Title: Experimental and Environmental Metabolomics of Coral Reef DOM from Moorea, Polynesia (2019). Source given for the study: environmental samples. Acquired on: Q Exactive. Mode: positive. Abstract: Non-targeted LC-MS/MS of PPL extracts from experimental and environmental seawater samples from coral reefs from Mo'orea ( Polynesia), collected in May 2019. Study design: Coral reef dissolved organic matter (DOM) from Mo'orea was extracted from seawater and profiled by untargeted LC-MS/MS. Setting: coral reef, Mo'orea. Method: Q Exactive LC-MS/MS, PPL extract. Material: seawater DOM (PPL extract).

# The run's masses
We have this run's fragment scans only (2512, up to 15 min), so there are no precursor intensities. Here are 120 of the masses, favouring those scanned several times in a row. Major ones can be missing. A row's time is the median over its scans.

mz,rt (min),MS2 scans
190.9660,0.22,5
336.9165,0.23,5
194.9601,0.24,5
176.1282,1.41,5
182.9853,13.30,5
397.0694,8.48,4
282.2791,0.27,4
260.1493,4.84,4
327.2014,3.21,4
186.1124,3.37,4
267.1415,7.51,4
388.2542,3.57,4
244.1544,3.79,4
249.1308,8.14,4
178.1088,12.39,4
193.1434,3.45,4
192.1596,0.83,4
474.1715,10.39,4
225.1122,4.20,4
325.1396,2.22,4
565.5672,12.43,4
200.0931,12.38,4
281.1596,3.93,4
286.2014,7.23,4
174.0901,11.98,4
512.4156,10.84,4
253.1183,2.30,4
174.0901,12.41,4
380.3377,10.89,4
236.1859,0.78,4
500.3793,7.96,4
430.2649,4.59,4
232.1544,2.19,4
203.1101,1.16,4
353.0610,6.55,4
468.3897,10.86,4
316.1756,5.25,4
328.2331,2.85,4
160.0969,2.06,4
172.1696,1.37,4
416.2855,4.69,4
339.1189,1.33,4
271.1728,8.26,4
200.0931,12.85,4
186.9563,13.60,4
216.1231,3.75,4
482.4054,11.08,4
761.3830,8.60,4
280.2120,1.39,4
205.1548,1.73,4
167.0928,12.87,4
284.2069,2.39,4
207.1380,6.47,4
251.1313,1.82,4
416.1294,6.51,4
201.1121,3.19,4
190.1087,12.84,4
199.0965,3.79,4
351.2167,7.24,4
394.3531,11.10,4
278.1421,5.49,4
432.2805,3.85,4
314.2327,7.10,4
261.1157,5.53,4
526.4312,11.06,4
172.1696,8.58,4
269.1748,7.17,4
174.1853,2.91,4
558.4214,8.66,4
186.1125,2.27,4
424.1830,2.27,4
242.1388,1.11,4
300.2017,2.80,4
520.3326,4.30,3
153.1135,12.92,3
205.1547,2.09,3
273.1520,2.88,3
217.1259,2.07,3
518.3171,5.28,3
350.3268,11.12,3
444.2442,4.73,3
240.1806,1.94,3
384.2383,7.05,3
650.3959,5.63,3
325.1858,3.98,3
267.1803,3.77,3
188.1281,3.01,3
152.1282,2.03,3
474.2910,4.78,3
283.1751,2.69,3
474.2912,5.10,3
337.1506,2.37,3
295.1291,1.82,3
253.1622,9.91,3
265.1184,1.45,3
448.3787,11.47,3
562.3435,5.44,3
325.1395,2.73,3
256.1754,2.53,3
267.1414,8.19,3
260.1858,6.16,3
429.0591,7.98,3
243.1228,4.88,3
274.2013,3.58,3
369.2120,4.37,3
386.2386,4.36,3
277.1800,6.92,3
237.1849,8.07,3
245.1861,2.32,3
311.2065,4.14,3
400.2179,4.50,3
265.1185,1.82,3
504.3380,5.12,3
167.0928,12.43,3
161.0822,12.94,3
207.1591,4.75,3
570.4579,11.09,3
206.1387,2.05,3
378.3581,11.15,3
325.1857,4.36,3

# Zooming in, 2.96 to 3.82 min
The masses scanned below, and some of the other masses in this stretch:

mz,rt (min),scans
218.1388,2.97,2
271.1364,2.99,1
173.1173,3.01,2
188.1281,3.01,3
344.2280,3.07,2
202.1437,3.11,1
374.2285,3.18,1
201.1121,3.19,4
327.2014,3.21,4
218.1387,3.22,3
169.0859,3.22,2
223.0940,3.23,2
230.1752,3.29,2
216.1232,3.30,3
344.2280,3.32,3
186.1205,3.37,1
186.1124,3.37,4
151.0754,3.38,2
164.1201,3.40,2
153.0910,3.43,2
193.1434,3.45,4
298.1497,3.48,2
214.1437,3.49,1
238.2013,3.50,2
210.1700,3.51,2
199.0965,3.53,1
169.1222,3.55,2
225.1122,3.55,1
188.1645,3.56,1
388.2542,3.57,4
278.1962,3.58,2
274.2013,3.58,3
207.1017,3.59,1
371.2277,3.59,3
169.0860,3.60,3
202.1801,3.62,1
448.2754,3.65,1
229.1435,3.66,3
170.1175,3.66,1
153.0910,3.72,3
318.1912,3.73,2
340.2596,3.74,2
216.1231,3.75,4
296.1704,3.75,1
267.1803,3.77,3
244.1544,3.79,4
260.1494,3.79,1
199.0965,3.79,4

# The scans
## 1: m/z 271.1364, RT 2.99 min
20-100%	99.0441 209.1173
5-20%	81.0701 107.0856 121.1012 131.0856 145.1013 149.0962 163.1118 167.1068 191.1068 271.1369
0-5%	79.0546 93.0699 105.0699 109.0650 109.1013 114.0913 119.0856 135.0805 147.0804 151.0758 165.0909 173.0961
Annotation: Formula candidates: C14H23O3S+ 0.89. Under C14H23O3S+: fragment formulas: 209.1173 C12H17O3+, 191.1068 C12H15O2+, 167.1068 C10H15O2+, 163.1118 C11H15O+, 149.0962 C10H13O+, 145.1013 C11H13+, 131.0856 C10H11+, 121.1012 C9H13+, 107.0856 C8H11+, 99.0441 C5H7O2+, 81.0701 C6H9+.

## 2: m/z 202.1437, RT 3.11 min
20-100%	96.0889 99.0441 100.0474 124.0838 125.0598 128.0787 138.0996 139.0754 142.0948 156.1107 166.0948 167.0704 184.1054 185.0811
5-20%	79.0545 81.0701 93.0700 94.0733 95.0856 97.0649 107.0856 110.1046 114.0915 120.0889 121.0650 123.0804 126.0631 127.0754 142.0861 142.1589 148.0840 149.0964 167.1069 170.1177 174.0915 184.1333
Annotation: Likely formula C10H16O3 ([M+NH4]+, ion C10H20NO3+). Some main peaks are unassigned, so the spectrum may be mixed.

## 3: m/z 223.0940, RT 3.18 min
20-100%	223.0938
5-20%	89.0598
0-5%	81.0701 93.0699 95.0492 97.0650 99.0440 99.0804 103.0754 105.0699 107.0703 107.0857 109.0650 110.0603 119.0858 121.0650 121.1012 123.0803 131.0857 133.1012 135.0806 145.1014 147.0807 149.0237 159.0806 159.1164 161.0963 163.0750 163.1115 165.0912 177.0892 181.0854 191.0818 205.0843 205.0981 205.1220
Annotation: Likely formula C10H16O4 ([M+Na]+, ion C10H16NaO4+). This ion alone may not settle the call.
Annotated peaks: 81.0701 C6H9+; 89.0598 C4H9O2+; 93.0699 C7H9+; 95.0492 C6H7O+; 97.0650 C6H9O+; 99.0440 C5H7O2+; 99.0804 C6H11O+; 103.0754 C5H11O2+; 105.0699 C8H9+; 107.0703 C4H11O3+; 107.0857 C8H11+; 109.0650 C7H9O+; 119.0858 C9H11+; 121.0650 C8H9O+; 121.1012 C9H13+; 123.0803 C8H11O+; 131.0857 C10H11+; 135.0806 C9H11O+; 147.0807 C10H11O+; 163.0750 C10H11O2+; 165.0912 C10H13O2+; 177.0892 C9H14NaO2+; 181.0854 C10H13O3+; 205.0843 C10H14NaO3+; 223.0938 precursor

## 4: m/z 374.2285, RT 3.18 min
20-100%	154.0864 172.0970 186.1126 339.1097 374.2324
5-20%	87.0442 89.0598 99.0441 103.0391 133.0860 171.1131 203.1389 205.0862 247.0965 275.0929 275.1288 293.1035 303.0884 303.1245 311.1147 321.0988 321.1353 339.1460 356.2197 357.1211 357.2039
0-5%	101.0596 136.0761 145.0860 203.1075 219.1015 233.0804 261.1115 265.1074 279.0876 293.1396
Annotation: Formula candidates: C17H32N3O6+ 0.95. The first would be C17H31N3O6 as [M+H]+. Under C17H32N3O6+: assigned ions: 205.0862 C12H13O3+, 203.1389 C9H19N2O3+, 186.1126 C9H16NO3+, 172.0970 C8H14NO3+, 171.1131 C8H15N2O2+, 154.0864 C8H12NO2+, 133.0860 C6H13O3+, 103.0391 C4H7O3+, 99.0441 C5H7O2+, 89.0598 C4H9O2+, 87.0442 C4H7O2+.

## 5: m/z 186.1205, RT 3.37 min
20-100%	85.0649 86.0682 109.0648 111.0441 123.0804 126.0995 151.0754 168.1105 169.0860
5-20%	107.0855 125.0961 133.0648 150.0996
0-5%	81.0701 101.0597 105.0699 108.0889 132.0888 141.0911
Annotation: Likely formula C10H16O3 ([M+H]+, ion C10H17O3+). What was isolated is the M+1 isotope of that ion.

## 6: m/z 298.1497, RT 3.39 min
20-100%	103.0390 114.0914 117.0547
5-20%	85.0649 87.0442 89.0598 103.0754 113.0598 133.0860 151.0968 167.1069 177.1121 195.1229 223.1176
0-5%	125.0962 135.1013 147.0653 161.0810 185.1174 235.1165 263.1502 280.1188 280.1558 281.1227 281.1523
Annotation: Composition C11H24NO8+; not identified further.
Annotated peaks: 85.0649 C5H9O+; 87.0442 C4H7O2+; 89.0598 C4H9O2+; 103.0390 C4H7O3+; 103.0754 C5H11O2+; 113.0598 C6H9O2+; 117.0547 C5H9O3+; 133.0860 C6H13O3+; 147.0653 C6H11O4+; 151.0968 C6H15O4+; 161.0810 C7H13O4+; 167.1069 C10H15O2+; 177.1121 C8H17O4+; 185.1174 C10H17O3+; 195.1229 C8H19O5+; 223.1176 C9H19O6+

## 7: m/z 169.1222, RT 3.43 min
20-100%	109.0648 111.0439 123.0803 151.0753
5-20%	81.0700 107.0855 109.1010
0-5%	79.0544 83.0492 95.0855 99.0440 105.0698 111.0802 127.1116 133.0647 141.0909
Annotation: Likely formula C10H16O2 ([M+H]+, ion C10H17O2+).
Structure candidates for C10H16O2 [M+H]+, most likely first: diosphenol, CC1=C(O)C(=O)C(C(C)C)CC1 (0.05); Geranic acid, CC(C)=CCCC(C)=CC(=O)O (0.05); Massoia lactone, CCCCCC1CC=CC(=O)O1 (0.04); other (0.86)
Annotated peaks: 81.0700 C6H9+; 107.0855 C8H11+; 109.0648 C7H9O+; 109.1010 C8H13+; 111.0439 C6H7O2+; 123.0803 C8H11O+; 127.1116 C8H15O+; 141.0909 C8H13O2+

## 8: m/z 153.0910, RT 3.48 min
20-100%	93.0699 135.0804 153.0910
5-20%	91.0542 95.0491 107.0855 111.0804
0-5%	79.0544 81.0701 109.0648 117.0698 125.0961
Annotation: Composition C9H13O2+; not identified further.
Annotated peaks: 79.0544 C6H7+; 91.0542 C7H7+; 93.0699 C7H9+; 95.0491 C6H7O+; 107.0855 C8H11+; 109.0648 C7H9O+; 111.0804 C7H11O+; 135.0804 C9H11O+; 153.0910 precursor

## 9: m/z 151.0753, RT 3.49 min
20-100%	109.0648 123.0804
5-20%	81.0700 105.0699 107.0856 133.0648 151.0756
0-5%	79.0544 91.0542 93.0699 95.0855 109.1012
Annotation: Composition C9H11O2+; not identified further.
Annotated peaks: 79.0544 C6H7+; 81.0700 C6H9+; 105.0699 C8H9+; 107.0856 C8H11+; 109.0648 C7H9O+; 123.0804 C8H11O+; 133.0648 C9H9O+; 151.0756 precursor

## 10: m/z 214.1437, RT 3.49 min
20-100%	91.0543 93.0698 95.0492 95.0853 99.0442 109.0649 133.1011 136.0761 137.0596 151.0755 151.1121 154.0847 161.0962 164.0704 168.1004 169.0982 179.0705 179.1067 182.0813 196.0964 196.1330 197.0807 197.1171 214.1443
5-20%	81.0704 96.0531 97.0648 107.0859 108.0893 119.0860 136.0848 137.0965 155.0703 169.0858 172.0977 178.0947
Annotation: Tentative composition C11H20NO3+.
Annotated peaks: 81.0704 C6H9+; 91.0543 C7H7+; 93.0698 C7H9+; 95.0492 C6H7O+; 95.0853 C7H11+; 97.0648 C6H9O+; 99.0442 C5H7O2+; 107.0859 C8H11+; 109.0649 C7H9O+; 119.0860 C9H11+; 133.1011 C10H13+; 137.0596 C8H9O2+; 137.0965 C9H13O+; 151.0755 C9H11O2+; 151.1121 C10H15O+; 155.0703 C8H11O3+; 161.0962 C11H13O+; 169.0858 C9H13O3+; 172.0977 C8H14NO3+; 179.1067 C11H15O2+; 196.1330 C11H18NO2+; 197.1171 C11H17O3+; 214.1443 precursor

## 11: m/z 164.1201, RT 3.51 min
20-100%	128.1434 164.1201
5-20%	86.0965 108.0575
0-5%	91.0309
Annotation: Likely formula C8H18ClN ([M+H]+, ion C8H19ClN+). Class: Organonitrogen compounds.
Structure candidates for C8H18ClN [M+H]+, most likely first: N-butyl-3-chlorobutan-1-amine, CCCCNCCC(C)Cl (0.14); N-butyl-2-chlorobutan-1-amine, CCCCNCC(Cl)CC (0.04); other (0.82)
Annotated peaks: 86.0965 C5H12N+; 108.0575 C4H11ClN+; 128.1434 C8H18N+; 164.1201 precursor

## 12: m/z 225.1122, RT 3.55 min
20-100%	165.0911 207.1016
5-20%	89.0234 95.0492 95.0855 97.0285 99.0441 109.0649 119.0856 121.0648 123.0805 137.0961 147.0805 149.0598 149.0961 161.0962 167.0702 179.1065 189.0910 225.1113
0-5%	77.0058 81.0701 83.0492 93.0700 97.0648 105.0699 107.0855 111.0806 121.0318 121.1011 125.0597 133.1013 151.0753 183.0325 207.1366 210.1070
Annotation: Likely formula C12H16O4 ([M+H]+, ion C12H17O4+).
Annotated peaks: 89.0234 C3H5O3+; 93.0700 C7H9+; 95.0492 C6H7O+; 95.0855 C7H11+; 97.0285 C5H5O2+; 97.0648 C6H9O+; 99.0441 C5H7O2+; 105.0699 C8H9+; 109.0649 C7H9O+; 119.0856 C9H11+; 121.0648 C8H9O+; 123.0805 C8H11O+; 137.0961 C9H13O+; 147.0805 C10H11O+; 149.0598 C9H9O2+; 149.0961 C10H13O+; 161.0962 C11H13O+; 165.0911 C10H13O2+; 167.0702 C9H11O3+; 179.1065 C11H15O2+; 189.0910 C12H13O2+; 207.1016 C12H15O3+; 225.1113 precursor

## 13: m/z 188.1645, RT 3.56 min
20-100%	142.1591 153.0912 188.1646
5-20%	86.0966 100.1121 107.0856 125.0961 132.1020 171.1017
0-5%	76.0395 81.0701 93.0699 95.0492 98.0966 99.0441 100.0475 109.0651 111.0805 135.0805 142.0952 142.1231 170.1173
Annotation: Likely formula C10H21NO2 ([M+H]+, ion C10H22NO2+).
Structure candidates for C10H21NO2 [M+H]+, most likely first: 2-(dibutylamino)acetic acid, CCCCN(CCCC)CC(=O)O (0.36); other (0.64)
Annotated peaks: 76.0395 C2H6NO2+; 86.0966 C5H12N+; 93.0699 C7H9+; 98.0966 C6H12N+; 99.0441 C5H7O2+; 100.1121 C6H14N+; 107.0856 C8H11+; 111.0805 C7H11O+; 125.0961 C8H13O+; 132.1020 C6H14NO2+; 142.1591 C9H20N+; 188.1646 precursor

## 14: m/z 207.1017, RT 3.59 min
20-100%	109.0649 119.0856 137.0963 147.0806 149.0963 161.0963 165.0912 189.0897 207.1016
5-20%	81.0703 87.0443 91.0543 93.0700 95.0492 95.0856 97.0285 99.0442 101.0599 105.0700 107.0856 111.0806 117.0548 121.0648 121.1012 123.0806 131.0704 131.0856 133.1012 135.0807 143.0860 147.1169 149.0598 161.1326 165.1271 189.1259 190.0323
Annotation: Comes out with scan 12, and the two masses fit one molecule, C12H16O4, as [M+H]+ there and [M+H-H2O]+ here. That would make the ion C12H15O3+.
Annotated peaks: 81.0703 C6H9+; 87.0443 C4H7O2+; 91.0543 C7H7+; 93.0700 C7H9+; 95.0492 C6H7O+; 95.0856 C7H11+; 97.0285 C5H5O2+; 99.0442 C5H7O2+; 101.0599 C5H9O2+; 105.0700 C8H9+; 107.0856 C8H11+; 109.0649 C7H9O+; 111.0806 C7H11O+; 117.0548 C5H9O3+; 119.0856 C9H11+; 121.0648 C8H9O+; 121.1012 C9H13+; 123.0806 C8H11O+; 131.0704 C6H11O3+; 131.0856 C10H11+; 133.1012 C10H13+; 135.0807 C9H11O+; 137.0963 C9H13O+; 143.0860 C11H11+; 147.0806 C10H11O+; 149.0598 C9H9O2+; 149.0963 C10H13O+; 161.0963 C11H13O+; 165.0912 C10H13O2+; 207.1016 precursor

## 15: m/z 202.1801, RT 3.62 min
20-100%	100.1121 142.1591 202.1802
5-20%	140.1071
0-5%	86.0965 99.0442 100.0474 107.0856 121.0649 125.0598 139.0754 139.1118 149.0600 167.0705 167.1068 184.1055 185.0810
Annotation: Likely formula C11H23NO2 ([M+H]+, ion C11H24NO2+).
Annotated peaks: 86.0965 C5H12N+; 100.1121 C6H14N+; 140.1071 C8H14NO+; 142.1591 C9H20N+; 202.1802 precursor

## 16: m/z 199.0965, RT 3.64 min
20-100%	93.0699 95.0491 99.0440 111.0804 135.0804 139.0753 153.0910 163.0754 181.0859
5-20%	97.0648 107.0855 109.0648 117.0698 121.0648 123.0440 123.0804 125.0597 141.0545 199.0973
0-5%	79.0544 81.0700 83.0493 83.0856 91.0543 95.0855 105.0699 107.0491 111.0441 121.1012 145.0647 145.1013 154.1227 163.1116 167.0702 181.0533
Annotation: Composition C10H15O4+; not identified further.
Annotated peaks: 79.0544 C6H7+; 83.0493 C5H7O+; 91.0543 C7H7+; 93.0699 C7H9+; 95.0491 C6H7O+; 97.0648 C6H9O+; 99.0440 C5H7O2+; 107.0855 C8H11+; 109.0648 C7H9O+; 111.0804 C7H11O+; 117.0698 C9H9+; 121.0648 C8H9O+; 121.1012 C9H13+; 123.0440 C7H7O2+; 123.0804 C8H11O+; 125.0597 C7H9O2+; 135.0804 C9H11O+; 139.0753 C8H11O2+; 141.0545 C7H9O3+; 153.0910 C9H13O2+; 163.0754 C10H11O2+; 181.0859 C10H13O3+; 199.0973 precursor

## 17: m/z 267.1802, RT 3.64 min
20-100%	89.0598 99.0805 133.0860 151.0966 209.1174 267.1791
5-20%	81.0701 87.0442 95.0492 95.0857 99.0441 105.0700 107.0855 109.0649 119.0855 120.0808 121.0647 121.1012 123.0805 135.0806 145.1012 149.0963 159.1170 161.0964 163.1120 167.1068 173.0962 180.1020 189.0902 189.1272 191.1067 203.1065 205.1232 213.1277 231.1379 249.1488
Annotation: Formula candidates: C12H27O6+ 0.80. The first would be C12H26O6 as [M+H]+. Under C12H27O6+: peaks explained: 167.1068 C10H15O2+, 163.1120 C11H15O+, 151.0966 C6H15O4+, 149.0963 C10H13O+, 145.1012 C11H13+, 135.0806 C9H11O+, 133.0860 C6H13O3+, 123.0805 C8H11O+, 121.1012 C9H13+, 121.0647 C8H9O+, 119.0855 C9H11+, 109.0649 C7H9O+, 107.0855 C8H11+, 105.0700 C8H9+, 99.0805 C6H11O+, 99.0441 C5H7O2+, 95.0857 C7H11+, 95.0492 C6H7O+, 89.0598 C4H9O2+, 87.0442 C4H7O2+, 81.0701 C6H9+.

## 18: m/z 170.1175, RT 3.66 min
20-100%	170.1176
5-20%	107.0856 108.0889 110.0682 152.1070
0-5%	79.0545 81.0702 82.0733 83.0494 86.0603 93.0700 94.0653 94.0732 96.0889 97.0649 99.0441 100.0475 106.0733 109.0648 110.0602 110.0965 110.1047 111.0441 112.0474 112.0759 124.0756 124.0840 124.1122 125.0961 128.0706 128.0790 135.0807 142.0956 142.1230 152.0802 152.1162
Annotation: Tentative composition C9H16NO2+.

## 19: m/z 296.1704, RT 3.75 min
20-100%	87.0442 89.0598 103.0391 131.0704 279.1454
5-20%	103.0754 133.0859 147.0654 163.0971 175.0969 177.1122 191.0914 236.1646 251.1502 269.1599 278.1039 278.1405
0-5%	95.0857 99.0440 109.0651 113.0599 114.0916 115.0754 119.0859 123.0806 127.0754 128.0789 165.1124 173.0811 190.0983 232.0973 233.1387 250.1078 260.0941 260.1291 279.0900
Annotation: Tentatively 1,4,7,10,13,16-hexaoxacyclooctadecan-2-one, O=C1COCCOCCOCCOCCOCCO1 (C12H22O7, [M+NH4]+).
Structure candidates for C12H22O7 [M+NH4]+, most likely first: 1,4,7,10,13,16-hexaoxacyclooctadecan-2-one, O=C1COCCOCCOCCOCCOCCO1 (0.64); other (0.36)
Annotated peaks: 87.0442 C4H7O2+; 89.0598 C4H9O2+; 103.0391 C4H7O3+; 103.0754 C5H11O2+; 115.0754 C6H11O2+; 131.0704 C6H11O3+; 133.0859 C6H13O3+; 147.0654 C6H11O4+; 163.0971 C7H15O4+; 175.0969 C8H15O4+; 177.1122 C8H17O4+; 191.0914 C8H15O5+; 269.1599 C11H25O7+

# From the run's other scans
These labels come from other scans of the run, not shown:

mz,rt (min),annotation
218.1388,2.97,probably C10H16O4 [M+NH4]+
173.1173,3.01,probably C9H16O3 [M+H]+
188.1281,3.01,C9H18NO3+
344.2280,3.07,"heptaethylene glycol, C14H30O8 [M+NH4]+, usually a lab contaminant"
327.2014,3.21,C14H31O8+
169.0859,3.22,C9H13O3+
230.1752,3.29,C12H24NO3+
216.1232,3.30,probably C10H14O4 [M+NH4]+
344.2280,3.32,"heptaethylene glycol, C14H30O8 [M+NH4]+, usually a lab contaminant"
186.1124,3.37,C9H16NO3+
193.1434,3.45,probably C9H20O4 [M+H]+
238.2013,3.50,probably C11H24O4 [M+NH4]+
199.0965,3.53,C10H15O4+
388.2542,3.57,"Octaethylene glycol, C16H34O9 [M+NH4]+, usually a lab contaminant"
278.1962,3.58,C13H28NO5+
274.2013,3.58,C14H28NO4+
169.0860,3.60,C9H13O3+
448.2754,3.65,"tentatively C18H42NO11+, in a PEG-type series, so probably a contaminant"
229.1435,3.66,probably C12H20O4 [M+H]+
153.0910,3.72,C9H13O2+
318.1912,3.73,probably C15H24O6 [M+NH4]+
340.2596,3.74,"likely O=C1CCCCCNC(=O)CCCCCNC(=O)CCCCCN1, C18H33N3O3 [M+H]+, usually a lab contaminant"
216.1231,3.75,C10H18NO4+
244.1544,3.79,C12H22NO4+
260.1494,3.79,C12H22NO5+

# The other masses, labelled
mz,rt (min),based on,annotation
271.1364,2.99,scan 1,unlabelled
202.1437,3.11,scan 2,probably C10H16O3 [M+NH4]+ (the spectrum may be mixed)
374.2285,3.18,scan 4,unlabelled
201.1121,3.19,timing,probably [M+H]+ of the molecule that gives 223.0940 (C10H16O4)
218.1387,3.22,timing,probably [M+NH4]+ of the molecule that gives 223.0940 (C10H16O4)
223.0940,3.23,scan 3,probably C10H16O4 [M+Na]+
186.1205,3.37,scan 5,perhaps an isotope peak of C10H17O3+
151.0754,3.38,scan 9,C9H11O2+
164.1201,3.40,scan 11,probably C8H18ClN [M+H]+
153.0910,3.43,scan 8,C9H13O2+
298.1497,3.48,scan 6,C11H24NO8+
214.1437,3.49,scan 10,tentatively C11H20NO3+
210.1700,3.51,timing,probably [M+NH4]+ of the molecule that gives 193.1434 (C9H20O4)
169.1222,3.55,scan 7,probably C10H16O2 [M+H]+
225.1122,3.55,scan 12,probably C12H16O4 [M+H]+
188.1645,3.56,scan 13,probably C10H21NO2 [M+H]+
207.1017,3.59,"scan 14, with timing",probably [M+H-H2O]+ of the molecule that gives 225.1122 (C12H16O4)
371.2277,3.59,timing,"probably [M+H]+ of the molecule that gives 388.2542 (Octaethylene glycol), usually a lab contaminant"
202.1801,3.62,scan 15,probably C11H23NO2 [M+H]+
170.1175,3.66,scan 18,tentatively C9H16NO2+
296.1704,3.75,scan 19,"tentatively 1,4,7,10,13,16-hexaoxacyclooctadecan-2-one, C12H22O7 [M+NH4]+, usually a lab contaminant"
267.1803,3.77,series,"likely a PEG-type polymer or detergent, one of a series 44.026 Da apart in neutral mass"
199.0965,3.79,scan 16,C10H15O4+

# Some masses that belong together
- At 3.23 min, 3 masses probably come from one molecule, C10H16O4: 223.0940 [M+Na]+, 201.1121 [M+H]+ and 218.1387 [M+NH4]+.
- At 3.45 min, 2 masses probably come from one molecule, C9H20O4: 193.1434 [M+H]+ and 210.1700 [M+NH4]+.
- At 3.55 min, 2 masses probably come from one molecule, C12H16O4: 225.1122 [M+H]+ and 207.1017 [M+H-H2O]+.
- At 3.57 min, 2 masses probably come from one molecule, Octaethylene glycol (C16H34O9), usually a lab contaminant: 388.2542 [M+NH4]+ and 371.2277 [M+H]+.